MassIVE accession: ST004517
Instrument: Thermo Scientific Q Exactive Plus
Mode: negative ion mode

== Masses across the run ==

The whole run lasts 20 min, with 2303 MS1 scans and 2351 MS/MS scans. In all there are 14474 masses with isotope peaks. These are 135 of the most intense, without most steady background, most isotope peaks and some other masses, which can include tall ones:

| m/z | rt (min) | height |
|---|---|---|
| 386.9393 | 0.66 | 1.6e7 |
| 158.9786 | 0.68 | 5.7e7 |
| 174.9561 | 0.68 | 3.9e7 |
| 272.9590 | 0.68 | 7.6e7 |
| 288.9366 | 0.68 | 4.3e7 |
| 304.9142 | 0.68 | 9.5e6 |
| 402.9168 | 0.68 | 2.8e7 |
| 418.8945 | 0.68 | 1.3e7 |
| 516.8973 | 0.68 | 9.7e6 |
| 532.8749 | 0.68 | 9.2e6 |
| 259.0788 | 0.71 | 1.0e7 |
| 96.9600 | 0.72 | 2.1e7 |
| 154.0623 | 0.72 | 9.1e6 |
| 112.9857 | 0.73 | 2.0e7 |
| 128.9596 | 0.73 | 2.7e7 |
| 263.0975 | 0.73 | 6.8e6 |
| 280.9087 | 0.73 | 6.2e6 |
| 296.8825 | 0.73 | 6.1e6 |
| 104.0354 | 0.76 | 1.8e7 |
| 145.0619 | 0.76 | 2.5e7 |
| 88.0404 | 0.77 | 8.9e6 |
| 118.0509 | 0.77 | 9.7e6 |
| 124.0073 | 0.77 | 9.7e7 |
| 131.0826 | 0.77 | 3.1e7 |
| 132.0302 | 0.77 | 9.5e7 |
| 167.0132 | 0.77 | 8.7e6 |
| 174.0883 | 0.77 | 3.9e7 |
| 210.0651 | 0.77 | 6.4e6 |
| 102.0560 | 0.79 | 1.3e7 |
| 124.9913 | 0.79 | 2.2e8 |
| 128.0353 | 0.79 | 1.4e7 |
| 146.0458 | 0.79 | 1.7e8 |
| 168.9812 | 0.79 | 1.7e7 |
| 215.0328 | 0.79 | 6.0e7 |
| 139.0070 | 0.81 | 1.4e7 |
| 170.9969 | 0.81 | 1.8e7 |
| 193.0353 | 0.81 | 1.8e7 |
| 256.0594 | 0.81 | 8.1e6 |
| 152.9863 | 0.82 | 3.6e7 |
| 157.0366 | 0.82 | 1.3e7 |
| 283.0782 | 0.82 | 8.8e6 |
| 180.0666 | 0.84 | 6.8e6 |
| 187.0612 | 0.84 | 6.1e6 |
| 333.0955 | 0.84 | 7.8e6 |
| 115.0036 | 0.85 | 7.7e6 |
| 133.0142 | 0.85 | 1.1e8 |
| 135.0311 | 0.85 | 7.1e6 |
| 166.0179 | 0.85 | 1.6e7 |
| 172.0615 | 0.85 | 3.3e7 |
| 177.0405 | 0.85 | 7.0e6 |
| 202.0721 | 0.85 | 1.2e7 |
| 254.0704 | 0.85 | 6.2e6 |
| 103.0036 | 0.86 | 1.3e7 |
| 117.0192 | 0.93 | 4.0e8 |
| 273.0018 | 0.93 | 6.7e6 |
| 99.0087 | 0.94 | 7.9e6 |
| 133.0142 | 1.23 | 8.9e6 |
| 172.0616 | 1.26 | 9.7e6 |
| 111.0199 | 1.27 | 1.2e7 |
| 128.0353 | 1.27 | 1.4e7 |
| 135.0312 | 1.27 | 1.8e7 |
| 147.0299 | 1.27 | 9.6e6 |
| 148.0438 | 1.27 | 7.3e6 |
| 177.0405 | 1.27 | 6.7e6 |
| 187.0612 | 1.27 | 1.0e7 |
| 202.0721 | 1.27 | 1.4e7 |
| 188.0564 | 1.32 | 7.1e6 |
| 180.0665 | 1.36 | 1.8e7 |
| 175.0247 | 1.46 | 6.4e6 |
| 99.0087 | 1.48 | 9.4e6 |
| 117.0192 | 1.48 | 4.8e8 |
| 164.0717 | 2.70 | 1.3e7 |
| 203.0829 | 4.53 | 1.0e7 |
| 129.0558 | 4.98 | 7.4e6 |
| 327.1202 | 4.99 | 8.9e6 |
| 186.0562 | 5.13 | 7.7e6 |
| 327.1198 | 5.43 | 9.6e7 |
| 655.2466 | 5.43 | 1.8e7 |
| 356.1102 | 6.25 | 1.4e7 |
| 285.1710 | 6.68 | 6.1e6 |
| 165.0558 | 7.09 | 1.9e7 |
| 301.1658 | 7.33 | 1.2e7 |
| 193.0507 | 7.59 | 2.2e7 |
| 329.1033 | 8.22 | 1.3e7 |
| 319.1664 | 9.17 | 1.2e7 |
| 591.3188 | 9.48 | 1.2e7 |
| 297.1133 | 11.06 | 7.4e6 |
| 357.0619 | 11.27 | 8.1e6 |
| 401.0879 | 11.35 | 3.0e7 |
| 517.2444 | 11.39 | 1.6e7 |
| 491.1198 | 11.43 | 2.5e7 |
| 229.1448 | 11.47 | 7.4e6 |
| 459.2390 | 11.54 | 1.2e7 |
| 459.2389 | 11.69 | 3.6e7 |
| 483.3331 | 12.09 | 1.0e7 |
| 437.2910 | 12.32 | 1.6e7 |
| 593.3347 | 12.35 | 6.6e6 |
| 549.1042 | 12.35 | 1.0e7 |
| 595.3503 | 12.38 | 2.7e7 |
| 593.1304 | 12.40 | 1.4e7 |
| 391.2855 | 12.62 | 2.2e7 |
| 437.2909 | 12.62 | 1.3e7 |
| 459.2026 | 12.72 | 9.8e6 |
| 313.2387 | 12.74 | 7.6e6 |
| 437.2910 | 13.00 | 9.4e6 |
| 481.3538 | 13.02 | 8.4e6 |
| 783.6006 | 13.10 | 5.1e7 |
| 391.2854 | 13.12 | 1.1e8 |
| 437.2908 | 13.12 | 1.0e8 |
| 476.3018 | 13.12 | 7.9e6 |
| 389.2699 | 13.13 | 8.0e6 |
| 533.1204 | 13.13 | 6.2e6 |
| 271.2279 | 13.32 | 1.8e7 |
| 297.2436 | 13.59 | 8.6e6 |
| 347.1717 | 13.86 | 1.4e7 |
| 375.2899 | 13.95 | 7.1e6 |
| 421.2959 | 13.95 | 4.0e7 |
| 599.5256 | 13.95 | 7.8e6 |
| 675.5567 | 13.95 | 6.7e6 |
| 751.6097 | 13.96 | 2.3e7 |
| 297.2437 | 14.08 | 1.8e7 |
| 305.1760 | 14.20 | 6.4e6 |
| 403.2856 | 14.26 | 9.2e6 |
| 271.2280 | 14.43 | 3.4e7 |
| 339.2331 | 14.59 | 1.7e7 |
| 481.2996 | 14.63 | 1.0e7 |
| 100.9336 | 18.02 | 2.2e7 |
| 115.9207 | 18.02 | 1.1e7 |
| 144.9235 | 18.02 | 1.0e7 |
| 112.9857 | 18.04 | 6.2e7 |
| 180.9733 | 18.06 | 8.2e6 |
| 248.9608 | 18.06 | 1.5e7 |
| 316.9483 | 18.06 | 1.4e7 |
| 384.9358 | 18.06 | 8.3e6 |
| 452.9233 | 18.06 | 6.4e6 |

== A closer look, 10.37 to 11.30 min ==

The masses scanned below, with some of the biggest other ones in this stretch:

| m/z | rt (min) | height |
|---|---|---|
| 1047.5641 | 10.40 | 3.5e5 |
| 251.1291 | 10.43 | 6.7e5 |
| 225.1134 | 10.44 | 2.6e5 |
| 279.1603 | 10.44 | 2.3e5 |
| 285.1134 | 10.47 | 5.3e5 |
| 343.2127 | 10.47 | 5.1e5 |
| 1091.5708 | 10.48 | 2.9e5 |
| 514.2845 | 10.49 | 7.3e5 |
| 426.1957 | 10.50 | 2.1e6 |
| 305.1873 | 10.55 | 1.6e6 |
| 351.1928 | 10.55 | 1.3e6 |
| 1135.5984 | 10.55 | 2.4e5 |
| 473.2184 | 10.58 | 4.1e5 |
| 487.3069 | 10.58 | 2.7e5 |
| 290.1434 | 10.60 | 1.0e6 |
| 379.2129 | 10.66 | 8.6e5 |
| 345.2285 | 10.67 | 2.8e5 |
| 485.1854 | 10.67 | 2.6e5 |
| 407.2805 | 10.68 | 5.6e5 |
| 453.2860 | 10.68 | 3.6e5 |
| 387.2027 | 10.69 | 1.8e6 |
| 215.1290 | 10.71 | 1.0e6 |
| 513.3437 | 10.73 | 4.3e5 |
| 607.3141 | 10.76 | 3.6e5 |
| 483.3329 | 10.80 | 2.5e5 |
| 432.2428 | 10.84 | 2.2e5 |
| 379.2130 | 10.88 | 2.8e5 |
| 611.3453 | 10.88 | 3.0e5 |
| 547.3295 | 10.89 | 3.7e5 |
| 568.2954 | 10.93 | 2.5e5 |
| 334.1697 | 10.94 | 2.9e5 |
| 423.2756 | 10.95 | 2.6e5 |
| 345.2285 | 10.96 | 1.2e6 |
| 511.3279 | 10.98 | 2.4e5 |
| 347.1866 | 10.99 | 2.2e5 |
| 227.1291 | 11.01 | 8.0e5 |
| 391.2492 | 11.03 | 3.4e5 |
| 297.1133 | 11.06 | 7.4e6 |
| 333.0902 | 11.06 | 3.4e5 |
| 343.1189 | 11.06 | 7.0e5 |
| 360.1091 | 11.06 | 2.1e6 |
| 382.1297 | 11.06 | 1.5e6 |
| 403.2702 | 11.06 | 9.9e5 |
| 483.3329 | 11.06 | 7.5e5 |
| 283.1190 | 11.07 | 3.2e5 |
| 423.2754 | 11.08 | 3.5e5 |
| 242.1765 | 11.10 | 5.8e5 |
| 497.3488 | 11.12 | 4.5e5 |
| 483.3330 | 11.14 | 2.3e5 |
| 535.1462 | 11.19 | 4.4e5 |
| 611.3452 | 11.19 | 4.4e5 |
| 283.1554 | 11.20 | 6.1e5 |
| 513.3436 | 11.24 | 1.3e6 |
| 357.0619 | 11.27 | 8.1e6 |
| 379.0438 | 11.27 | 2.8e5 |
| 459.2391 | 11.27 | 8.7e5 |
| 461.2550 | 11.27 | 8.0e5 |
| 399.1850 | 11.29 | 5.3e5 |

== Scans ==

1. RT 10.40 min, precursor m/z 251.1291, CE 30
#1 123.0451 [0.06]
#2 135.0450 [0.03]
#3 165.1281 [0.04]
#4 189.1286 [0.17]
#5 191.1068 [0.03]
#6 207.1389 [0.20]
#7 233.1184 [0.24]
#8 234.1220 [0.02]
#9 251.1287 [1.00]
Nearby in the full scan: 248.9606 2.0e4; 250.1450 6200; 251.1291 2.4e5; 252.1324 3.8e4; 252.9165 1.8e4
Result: Composition C14H19O4-; not identified further. (p = 1.00).
Assigned peaks:
123.0451: C7H7O2- (loss of C7H12O2)
135.0450: C8H7O2- (loss of C6H12O2)
165.1281: C11H17O- (loss of C3H2O3)
189.1286: C13H17O- (loss of CH2O3)
191.1068: C12H15O2- (loss of C2H4O2)
207.1389: C13H19O2- (loss of CO2)
233.1184: C14H17O3- (loss of H2O)
251.1287: precursor

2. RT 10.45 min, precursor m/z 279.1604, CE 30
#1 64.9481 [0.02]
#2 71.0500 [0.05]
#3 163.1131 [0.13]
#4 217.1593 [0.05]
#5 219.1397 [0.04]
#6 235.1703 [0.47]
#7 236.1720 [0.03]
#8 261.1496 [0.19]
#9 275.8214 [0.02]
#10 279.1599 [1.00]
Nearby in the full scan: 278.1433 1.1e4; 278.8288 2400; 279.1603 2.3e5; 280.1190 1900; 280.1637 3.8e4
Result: Composition C16H23O4-; not identified further. (p = 1.00).
Assigned peaks:
71.0500: C4H7O-
163.1131: C11H15O- (loss of C5H8O3)
217.1593: C15H21O- (loss of CH2O3)
219.1397: C14H19O2- (loss of C2H4O2)
235.1703: C15H23O2- (loss of CO2)
261.1496: C16H21O3- (loss of H2O)
279.1599: precursor

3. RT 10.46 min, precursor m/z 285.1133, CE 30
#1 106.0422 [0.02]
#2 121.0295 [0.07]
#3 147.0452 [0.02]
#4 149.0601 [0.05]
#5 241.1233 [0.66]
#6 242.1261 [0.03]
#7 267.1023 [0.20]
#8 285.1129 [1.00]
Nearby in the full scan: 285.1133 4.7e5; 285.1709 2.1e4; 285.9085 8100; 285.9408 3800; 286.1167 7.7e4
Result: Ion C17H17O4-, likely [M-H]- of C17H18O4; structure open. (p = 0.98).
Assigned peaks:
121.0295: C7H5O2- (loss of C10H12O2)
149.0601: C9H9O2- (loss of C8H8O2)
241.1233: C16H17O2- (loss of CO2)
267.1023: C17H15O3- (loss of H2O)
285.1129: precursor
Chance of each structure for C17H18O4 [M-H]-:
O=C(O)CCc1cc(O)cc(CCc2cccc(O)c2)c1: 0.10
2-hydroxy-6-[4-(4-hydroxyphenyl)butyl]benzoic acid, O=C(O)c1c(O)cccc1CCCCc1ccc(O)cc1: 0.04
something else: 0.86

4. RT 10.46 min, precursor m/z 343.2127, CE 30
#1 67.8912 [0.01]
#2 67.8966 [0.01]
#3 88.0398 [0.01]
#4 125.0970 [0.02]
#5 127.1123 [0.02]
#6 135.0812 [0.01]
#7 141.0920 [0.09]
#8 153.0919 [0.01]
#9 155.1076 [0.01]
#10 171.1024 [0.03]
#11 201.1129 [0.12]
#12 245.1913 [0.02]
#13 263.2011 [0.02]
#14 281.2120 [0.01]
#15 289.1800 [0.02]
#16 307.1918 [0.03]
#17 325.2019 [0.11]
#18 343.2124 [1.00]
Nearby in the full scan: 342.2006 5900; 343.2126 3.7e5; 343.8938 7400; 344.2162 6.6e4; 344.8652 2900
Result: Composition C18H31O6-; not identified further. (p = 1.00). Class: Fatty Acyls.
Assigned peaks:
125.0970: C8H13O-
127.1123: C8H15O-
135.0812: C9H11O-
141.0920: C8H13O2-
153.0919: C9H13O2- (loss of C9H18O4)
155.1076: C9H15O2- (loss of C9H16O4)
171.1024: C9H15O3- (loss of C9H16O3)
201.1129: C10H17O4- (loss of C8H14O2)
245.1913: C17H25O-
263.2011: C17H27O2- (loss of CH4O4)
281.2120: C17H29O3- (loss of CH2O3)
289.1800: C18H25O3- (loss of 3 H2O)
307.1918: C18H27O4- (loss of 2 H2O)
325.2019: C18H29O5- (loss of H2O)
343.2124: precursor

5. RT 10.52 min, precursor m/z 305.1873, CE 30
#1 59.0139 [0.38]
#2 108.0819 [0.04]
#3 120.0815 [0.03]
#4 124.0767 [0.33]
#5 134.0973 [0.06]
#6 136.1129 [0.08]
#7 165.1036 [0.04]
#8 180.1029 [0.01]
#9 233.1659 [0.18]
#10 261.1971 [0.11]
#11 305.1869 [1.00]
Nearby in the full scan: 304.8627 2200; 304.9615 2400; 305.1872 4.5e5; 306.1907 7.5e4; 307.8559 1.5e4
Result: Composition C17H25N2O3-; not identified further. (p = 0.97).
Assigned peaks:
59.0139: C2H3O2-
108.0819: C7H10N- (loss of C10H15NO3)
120.0815: C8H10N- (loss of C9H15NO3)
124.0767: C7H10NO- (loss of C10H15NO2)
134.0973: C9H12N- (loss of C8H13NO3)
136.1129: C9H14N- (loss of C8H11NO3)
165.1036: C9H13N2O- (loss of C8H12O2)
233.1659: C14H21N2O- (loss of C3H4O2)
261.1971: C16H25N2O- (loss of CO2)
305.1869: precursor

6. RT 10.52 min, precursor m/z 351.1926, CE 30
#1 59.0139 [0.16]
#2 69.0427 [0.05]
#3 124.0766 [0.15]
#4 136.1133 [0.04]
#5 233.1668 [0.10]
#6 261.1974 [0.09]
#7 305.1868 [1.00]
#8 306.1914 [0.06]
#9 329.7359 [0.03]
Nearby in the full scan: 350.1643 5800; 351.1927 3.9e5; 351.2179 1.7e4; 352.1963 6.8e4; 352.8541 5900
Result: Composition C18H27N2O5-; not identified further. (p = 0.98).
Assigned peaks:
59.0139: C2H3O2-
124.0766: C7H10NO-
261.1974: C16H25N2O- (loss of C2H2O4)
305.1868: C17H25N2O3- (loss of CH2O2)

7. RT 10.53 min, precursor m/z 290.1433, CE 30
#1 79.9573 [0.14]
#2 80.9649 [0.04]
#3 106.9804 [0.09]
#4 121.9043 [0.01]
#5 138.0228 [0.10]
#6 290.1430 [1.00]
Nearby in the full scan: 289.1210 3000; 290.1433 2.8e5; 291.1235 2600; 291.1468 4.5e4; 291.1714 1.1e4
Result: Ion C13H24NO4S-, likely [M-H]- of C13H25NO4S; structure open. (p = 0.98).
Assigned peaks:
80.9649: HO3S-
106.9804: C2H3O3S- (loss of C11H21NO)
138.0228: C3H8NO3S- (loss of C10H16O)
290.1430: precursor

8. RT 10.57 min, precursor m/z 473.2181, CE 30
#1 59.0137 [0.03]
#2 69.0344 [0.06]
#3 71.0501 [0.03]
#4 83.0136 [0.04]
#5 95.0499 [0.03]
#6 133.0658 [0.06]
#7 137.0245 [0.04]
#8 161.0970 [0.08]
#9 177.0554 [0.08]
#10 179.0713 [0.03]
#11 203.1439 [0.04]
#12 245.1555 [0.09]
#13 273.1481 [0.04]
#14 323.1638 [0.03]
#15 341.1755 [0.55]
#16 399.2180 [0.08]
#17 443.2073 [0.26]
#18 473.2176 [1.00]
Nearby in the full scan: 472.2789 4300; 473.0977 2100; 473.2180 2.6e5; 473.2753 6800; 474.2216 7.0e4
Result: Ion C26H33O8-, likely [M-H]- of C26H34O8; structure open. (p = 0.97).
Assigned peaks:
59.0137: C2H3O2-
69.0344: C4H5O-
71.0501: C4H7O-
83.0136: C4H3O2-
95.0499: C6H7O-
133.0658: C9H9O-
137.0245: C7H5O3-
161.0970: C11H13O-
177.0554: C10H9O3-
179.0713: C10H11O3-
203.1439: C14H19O-
245.1555: C16H21O2-
341.1755: C21H25O4- (loss of C5H8O4)
399.2180: C24H31O5- (loss of C2H2O3)
443.2073: C25H31O7- (loss of CH2O)
473.2176: precursor

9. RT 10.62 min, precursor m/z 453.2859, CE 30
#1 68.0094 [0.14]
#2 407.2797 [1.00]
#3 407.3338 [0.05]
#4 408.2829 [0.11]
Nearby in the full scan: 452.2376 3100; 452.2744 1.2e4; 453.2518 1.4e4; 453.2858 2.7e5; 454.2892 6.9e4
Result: Composition C25H41O7-; not identified further. (p = 0.97). Class: Steroids and steroid derivatives. A better scan would help confirm this.
Assigned peaks:
407.2797: C24H39O5- (loss of CH2O2)

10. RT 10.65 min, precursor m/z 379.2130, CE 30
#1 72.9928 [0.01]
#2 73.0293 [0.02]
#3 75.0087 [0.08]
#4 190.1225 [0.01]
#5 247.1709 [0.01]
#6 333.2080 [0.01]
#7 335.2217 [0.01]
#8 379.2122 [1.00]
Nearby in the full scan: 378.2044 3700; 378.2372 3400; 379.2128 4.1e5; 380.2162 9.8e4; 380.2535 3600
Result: Composition C21H31O6-; not identified further. (p = 0.99). Class: Steroids and steroid derivatives.
Assigned peaks:
72.9928: C2HO3-
73.0293: C3H5O2-
75.0087: C2H3O3-
247.1709: C16H23O2- (loss of C5H8O4)
335.2217: C20H31O4- (loss of CO2)
379.2122: precursor

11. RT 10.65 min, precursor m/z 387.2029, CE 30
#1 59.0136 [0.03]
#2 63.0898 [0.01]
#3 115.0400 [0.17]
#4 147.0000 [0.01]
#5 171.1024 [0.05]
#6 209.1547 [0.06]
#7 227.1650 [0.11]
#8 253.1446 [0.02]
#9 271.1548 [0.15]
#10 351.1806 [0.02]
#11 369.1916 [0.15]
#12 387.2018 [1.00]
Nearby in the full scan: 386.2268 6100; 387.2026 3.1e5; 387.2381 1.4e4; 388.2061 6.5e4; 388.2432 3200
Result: Ion C19H31O8-, likely [M-H]- of C19H32O8; structure open. (p = 0.99). Class: Fatty Acyls.
Assigned peaks:
59.0136: C2H3O2-
115.0400: C5H7O3-
171.1024: C9H15O3-
209.1547: C13H21O2- (loss of C6H10O6)
227.1650: C13H23O3- (loss of C6H8O5)
253.1446: C14H21O4- (loss of C5H10O4)
271.1548: C14H23O5- (loss of C5H8O3)
351.1806: C19H27O6- (loss of 2 H2O)
369.1916: C19H29O7- (loss of H2O)
387.2018: precursor

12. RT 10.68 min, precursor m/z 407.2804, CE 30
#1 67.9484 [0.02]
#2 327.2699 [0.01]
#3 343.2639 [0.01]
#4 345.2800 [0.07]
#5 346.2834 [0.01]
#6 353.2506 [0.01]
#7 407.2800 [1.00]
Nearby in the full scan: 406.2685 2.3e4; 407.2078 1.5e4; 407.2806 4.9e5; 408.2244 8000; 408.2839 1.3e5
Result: Composition C24H39O5-; not identified further. (p = 0.99). Class: Steroids and steroid derivatives.
Assigned peaks:
327.2699: C23H35O- (loss of CH4O4)
343.2639: C23H35O2- (loss of CH2O2 + H2O)
345.2800: C23H37O2- (loss of CH2O3)
407.2800: precursor

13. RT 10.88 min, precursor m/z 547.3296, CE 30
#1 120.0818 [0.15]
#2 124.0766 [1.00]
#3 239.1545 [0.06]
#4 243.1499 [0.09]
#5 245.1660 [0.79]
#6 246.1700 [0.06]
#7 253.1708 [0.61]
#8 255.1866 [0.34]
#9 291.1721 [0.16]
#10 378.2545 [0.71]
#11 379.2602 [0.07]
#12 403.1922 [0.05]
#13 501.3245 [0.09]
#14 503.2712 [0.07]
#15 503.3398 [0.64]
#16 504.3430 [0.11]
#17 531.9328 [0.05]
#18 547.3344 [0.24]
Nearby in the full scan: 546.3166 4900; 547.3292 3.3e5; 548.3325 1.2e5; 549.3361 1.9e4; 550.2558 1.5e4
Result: Neutral losses: CO2 to 503.3398. Ranked ion formulas (unconfirmed): C32H43N4O4-, score 0.43.

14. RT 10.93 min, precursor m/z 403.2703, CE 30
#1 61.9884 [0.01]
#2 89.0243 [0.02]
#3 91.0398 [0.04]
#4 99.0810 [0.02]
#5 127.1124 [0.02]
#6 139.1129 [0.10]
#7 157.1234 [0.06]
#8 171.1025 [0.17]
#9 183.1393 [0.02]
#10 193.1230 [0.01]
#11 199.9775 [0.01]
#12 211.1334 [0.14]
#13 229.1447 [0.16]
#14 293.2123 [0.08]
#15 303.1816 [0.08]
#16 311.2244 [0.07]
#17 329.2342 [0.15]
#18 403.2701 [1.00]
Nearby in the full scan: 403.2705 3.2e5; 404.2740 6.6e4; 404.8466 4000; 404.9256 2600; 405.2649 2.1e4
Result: Composition C21H39O7-; not identified further. (p = 1.00). Class: Fatty Acyls.
Assigned peaks:
89.0243: C3H5O3-
91.0398: C3H7O3-
99.0810: C6H11O-
127.1124: C8H15O-
139.1129: C9H15O-
157.1234: C9H17O2-
171.1025: C9H15O3-
183.1393: C11H19O2-
193.1230: C12H17O2-
211.1334: C12H19O3- (loss of C9H20O4)
229.1447: C12H21O4- (loss of C9H18O3)
293.2123: C18H29O3-
303.1816: C15H27O6- (loss of C6H12O)
403.2701: precursor

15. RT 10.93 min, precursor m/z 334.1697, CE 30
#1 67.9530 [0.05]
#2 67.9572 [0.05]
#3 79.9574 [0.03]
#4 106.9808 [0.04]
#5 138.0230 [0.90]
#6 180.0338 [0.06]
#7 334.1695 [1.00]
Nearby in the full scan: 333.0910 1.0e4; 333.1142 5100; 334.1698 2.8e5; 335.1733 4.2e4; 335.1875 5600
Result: Formula C15H29NO5S ([M-H]-), rings plus double bonds: 2. No structure assigned.
Assigned peaks:
106.9808: C2H3O3S-
138.0230: C3H8NO3S- (loss of C12H20O2)
180.0338: C5H10NO4S- (loss of C10H18O)
334.1695: precursor

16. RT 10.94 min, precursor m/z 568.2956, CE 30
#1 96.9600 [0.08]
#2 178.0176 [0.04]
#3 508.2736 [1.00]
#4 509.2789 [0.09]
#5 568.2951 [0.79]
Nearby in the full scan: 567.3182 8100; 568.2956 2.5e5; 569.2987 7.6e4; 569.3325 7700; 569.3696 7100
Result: Ion formula probably C29H46NO8S-. (p = 0.81).
Assigned peaks:
96.9600: HO4S-
178.0176: C5H8NO4S-
508.2736: C27H42NO6S- (loss of C2H4O2)
568.2951: precursor

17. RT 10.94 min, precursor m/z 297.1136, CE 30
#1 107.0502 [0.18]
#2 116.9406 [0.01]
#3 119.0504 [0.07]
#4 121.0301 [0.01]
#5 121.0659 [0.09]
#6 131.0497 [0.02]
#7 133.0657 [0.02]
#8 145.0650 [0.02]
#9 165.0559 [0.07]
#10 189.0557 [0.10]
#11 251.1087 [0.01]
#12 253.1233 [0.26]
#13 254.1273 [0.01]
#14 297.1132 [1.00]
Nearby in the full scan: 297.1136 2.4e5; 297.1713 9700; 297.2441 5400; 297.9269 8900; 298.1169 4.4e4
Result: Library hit: Enterolactone; C18H18O4; [M-H]-; Oc1cccc(CC2C(=O)OCC2Cc2cccc(O)c2)c1.
Assigned peaks:
107.0502: C7H7O- (*Cc1cccc(O)c1)
119.0504: C8H7O- (loss of C10H10O3)
121.0301: C7H5O2- (loss of C11H12O2)
121.0659: C8H9O- (loss of C10H8O3)
131.0497: C9H7O- (loss of C9H10O3)
133.0657: C9H9O- (loss of C9H8O3)
145.0650: C10H9O- (loss of C8H8O3)
165.0559: C9H9O3- (loss of C9H8O)
189.0557: C11H9O3- (loss of C7H8O)
253.1233: C17H17O2- (loss of CO2)
297.1132: precursor

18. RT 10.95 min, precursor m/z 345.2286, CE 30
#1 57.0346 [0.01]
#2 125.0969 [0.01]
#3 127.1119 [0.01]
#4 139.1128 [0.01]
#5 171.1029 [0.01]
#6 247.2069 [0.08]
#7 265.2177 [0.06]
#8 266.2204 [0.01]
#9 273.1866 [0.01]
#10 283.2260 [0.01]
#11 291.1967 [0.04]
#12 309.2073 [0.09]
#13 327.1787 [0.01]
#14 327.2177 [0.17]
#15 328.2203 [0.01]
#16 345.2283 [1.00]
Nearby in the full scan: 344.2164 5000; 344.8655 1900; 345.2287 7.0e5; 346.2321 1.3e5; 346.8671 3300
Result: Ion C18H33O6-, likely [M-H]- of C18H34O6; structure open. (p = 1.00). Class: Fatty Acyls.
Assigned peaks:
57.0346: C3H5O-
125.0969: C8H13O-
139.1128: C9H15O-
247.2069: C17H27O-
265.2177: C17H29O2- (loss of CH4O4)
291.1967: C18H27O3- (loss of 3 H2O)
309.2073: C18H29O4- (loss of 2 H2O)
327.2177: C18H31O5- (loss of H2O)
345.2283: precursor

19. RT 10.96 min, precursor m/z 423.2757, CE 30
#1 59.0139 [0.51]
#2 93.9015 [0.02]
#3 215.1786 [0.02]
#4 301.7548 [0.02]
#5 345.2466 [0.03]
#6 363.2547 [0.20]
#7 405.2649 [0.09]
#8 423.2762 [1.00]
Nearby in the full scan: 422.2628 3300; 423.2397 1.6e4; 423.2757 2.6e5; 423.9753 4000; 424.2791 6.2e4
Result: Composition C24H39O6-; not identified further. (p = 1.00). Class: Steroids and steroid derivatives.
Assigned peaks:
59.0139: C2H3O2-
363.2547: C22H35O4- (loss of C2H4O2)
405.2649: C24H37O5- (loss of H2O)
423.2762: precursor

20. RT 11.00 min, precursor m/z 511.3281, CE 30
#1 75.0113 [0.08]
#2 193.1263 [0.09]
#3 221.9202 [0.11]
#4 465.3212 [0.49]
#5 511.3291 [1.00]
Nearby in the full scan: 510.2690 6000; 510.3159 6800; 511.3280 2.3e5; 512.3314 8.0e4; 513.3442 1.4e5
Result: Composition C28H47O8-; not identified further. (p = 0.92). Class: Steroids and steroid derivatives.
Assigned peaks:
465.3212: C27H45O6- (loss of CH2O2)
511.3291: precursor

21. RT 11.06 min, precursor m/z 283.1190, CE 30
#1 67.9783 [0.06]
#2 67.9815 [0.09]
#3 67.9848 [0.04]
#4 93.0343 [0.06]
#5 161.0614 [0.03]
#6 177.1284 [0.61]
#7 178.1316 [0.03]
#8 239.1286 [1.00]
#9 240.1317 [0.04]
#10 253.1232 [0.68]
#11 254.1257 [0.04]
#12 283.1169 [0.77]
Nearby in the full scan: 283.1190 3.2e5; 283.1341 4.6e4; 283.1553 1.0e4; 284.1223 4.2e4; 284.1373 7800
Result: Ion C14H19O6-, likely [M-H]- of C14H20O6; structure open. (p = 0.94).
Assigned peaks:
93.0343: C6H5O- (loss of C8H14O5)
177.1284: C12H17O- (loss of C2H2O5)
239.1286: C13H19O4- (loss of CO2)
283.1169: precursor
Chance of each structure for C14H20O6 [M-H]-:
Cc1c(CCCC(C)O)oc(CCC(=O)O)c1C(=O)O: 0.15
Rhytismatone A, CCCCCCCC(O)=C1C(=O)CC(C(=O)O)OC1=O: 0.14
CCCCCCC1OC(=O)C2C(CC(=O)O)C(=O)OC12 (in silico): 0.06
something else: 0.65

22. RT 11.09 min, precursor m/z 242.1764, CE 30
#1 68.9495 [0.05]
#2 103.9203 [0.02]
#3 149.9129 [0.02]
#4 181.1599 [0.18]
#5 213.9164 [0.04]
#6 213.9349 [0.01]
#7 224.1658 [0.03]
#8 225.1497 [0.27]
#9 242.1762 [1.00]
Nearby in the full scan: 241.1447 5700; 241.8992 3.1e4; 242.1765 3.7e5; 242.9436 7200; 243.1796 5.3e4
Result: Ion C13H24NO3-, likely [M-H]- of C13H25NO3; structure open. (p = 0.97).
Assigned peaks:
181.1599: C12H21O- (loss of CH3NO2)
224.1658: C13H22NO2- (loss of H2O)
225.1497: C13H21O3- (loss of NH3)
242.1762: precursor
Chance of each structure for C13H25NO3 [M-H]-:
13-amino-13-oxotridecanoic acid, NC(=O)CCCCCCCCCCCC(=O)O (in silico): 0.17
something else: 0.83

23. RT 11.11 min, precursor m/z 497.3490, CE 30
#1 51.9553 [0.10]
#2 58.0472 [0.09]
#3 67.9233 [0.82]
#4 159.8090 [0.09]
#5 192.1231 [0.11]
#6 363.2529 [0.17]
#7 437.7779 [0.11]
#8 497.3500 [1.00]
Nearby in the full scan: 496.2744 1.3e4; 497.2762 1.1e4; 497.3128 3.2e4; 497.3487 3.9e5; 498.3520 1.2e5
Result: Ion formula probably C28H49O7-. A better scan would help confirm this.

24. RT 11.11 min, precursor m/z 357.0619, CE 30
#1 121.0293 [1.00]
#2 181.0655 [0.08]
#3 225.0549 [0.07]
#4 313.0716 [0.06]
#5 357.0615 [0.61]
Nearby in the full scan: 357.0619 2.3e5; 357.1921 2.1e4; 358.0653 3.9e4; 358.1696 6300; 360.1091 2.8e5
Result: Ion C18H13O8-, likely [M-H]- of C18H14O8; structure open. (p = 0.98).
Assigned peaks:
121.0293: C7H5O2-
181.0655: C13H9O- (loss of C5H4O7)
225.0549: C14H9O3- (loss of C4H4O5)
313.0716: C17H13O6- (loss of CO2)
357.0615: precursor

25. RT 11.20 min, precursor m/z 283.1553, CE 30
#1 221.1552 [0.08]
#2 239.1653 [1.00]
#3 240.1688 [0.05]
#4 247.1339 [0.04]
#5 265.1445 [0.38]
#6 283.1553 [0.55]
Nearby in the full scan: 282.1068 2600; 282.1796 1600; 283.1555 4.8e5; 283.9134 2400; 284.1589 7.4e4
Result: Ion C15H23O5-, likely [M-H]- of C15H24O5; structure open. (p = 0.99).
Assigned peaks:
221.1552: C14H21O2- (loss of CH2O3)
239.1653: C14H23O3- (loss of CO2)
247.1339: C15H19O3- (loss of 2 H2O)
265.1445: C15H21O4- (loss of H2O)
283.1553: precursor
Chance of each structure for C15H24O5 [M-H]-:
Dayaolingzhilactone A, CC1=C(C)C(O)(CCCCCCCCC(=O)O)OC1=O: 0.29
CC1CCC2(C(C)C(=O)O)OC2C(C)C1CCC(=O)O: 0.17
something else: 0.54

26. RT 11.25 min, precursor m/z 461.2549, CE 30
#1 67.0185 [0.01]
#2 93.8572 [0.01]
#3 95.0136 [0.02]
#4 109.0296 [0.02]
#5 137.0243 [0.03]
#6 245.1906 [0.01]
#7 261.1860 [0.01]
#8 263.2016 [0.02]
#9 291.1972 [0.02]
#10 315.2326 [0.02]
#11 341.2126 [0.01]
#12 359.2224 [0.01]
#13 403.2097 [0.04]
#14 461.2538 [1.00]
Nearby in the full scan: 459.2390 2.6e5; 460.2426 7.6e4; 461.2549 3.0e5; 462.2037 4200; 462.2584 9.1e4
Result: Not annotated.

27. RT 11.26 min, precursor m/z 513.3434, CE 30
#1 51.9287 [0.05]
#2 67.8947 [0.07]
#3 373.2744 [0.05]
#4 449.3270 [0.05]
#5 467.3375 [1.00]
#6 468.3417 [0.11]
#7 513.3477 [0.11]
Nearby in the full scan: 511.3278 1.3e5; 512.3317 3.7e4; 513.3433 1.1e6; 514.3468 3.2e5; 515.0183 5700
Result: Composition C28H49O8-; not identified further. (p = 1.00). Class: Steroids and steroid derivatives.
Assigned peaks:
449.3270: C27H45O5- (loss of CH2O2 + H2O)
467.3375: C27H47O6- (loss of CH2O2)
513.3477: precursor

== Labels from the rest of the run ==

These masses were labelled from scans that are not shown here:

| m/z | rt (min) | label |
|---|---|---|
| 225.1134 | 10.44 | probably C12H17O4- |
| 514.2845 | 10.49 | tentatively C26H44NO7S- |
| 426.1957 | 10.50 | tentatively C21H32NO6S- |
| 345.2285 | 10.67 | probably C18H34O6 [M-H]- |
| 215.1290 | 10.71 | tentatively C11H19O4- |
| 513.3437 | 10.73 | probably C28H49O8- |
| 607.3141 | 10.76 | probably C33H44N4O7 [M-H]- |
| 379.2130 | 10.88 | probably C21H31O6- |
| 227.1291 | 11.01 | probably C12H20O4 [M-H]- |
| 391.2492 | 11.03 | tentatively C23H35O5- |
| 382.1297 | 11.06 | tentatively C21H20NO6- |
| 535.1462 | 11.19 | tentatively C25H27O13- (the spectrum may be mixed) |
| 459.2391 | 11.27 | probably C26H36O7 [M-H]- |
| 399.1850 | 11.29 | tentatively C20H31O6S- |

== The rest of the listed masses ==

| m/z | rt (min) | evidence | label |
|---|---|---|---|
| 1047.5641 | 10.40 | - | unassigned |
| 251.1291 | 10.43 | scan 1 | C14H19O4- |
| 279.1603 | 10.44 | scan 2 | C16H23O4- |
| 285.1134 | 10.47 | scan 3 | probably C17H18O4 [M-H]- |
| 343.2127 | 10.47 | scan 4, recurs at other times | C18H31O6- (perhaps background, or a peak's tail) |
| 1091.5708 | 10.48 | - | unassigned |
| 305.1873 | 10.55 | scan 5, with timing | C17H25N2O3-, probably an in-source fragment of the molecule that gives 351.1928 (C18H27N2O5-) |
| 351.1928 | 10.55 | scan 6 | C18H27N2O5- |
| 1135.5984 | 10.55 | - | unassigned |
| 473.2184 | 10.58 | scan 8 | probably C26H34O8 [M-H]- |
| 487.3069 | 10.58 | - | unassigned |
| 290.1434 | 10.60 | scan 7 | probably C13H25NO4S [M-H]- |
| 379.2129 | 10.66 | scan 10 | C21H31O6- |
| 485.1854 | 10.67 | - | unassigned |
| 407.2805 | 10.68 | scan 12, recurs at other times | C24H39O5- (perhaps background, or a peak's tail) |
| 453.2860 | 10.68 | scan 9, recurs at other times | probably C25H41O7- (perhaps background, or a peak's tail) |
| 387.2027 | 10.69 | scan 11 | probably C19H32O8 [M-H]- |
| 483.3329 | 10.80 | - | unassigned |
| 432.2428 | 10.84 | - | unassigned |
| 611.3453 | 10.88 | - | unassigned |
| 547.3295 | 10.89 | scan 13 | unassigned |
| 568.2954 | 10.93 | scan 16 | tentatively C29H46NO8S- |
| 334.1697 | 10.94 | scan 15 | probably C15H29NO5S [M-H]- |
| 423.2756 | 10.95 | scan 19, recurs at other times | C24H39O6- (perhaps background, or a peak's tail) |
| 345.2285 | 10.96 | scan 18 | probably C18H34O6 [M-H]- |
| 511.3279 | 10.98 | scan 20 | C28H47O8- |
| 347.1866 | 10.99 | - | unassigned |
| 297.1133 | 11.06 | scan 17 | putatively Enterolactone, C18H18O4 [M-H]- |
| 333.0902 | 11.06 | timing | probably [M+Cl]- of the molecule that gives 297.1133 (putatively Enterolactone) |
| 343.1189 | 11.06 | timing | probably [M+HCOO]- of the molecule that gives 297.1133 (putatively Enterolactone) |
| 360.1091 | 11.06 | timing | probably [M+NO3]- of the molecule that gives 297.1133 (putatively Enterolactone) |
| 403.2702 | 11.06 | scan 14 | C21H39O7- |
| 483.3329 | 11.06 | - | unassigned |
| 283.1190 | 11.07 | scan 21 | probably C14H20O6 [M-H]- |
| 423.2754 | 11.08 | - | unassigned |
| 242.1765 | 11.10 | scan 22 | probably C13H25NO3 [M-H]- |
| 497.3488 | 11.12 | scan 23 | tentatively C28H49O7- |
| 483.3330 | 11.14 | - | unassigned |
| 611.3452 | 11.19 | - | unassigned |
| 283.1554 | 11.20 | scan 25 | probably C15H24O5 [M-H]- |
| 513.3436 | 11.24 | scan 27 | C28H49O8- |
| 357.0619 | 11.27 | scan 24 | probably C18H14O8 [M-H]- |
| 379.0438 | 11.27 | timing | probably [M+Na-2H]- of the molecule that gives 357.0619 (C18H14O8) |
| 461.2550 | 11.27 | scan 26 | unassigned |

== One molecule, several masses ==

- At 11.06 min, 4 masses probably come from one molecule, putatively Enterolactone (C18H18O4): 297.1133 [M-H]-, 343.1189 [M+HCOO]-, 333.0902 [M+Cl]- and 360.1091 [M+NO3]-.
- At 11.27 min, 2 masses probably come from one molecule, C18H14O8: 357.0619 [M-H]- and 379.0438 [M+Na-2H]-.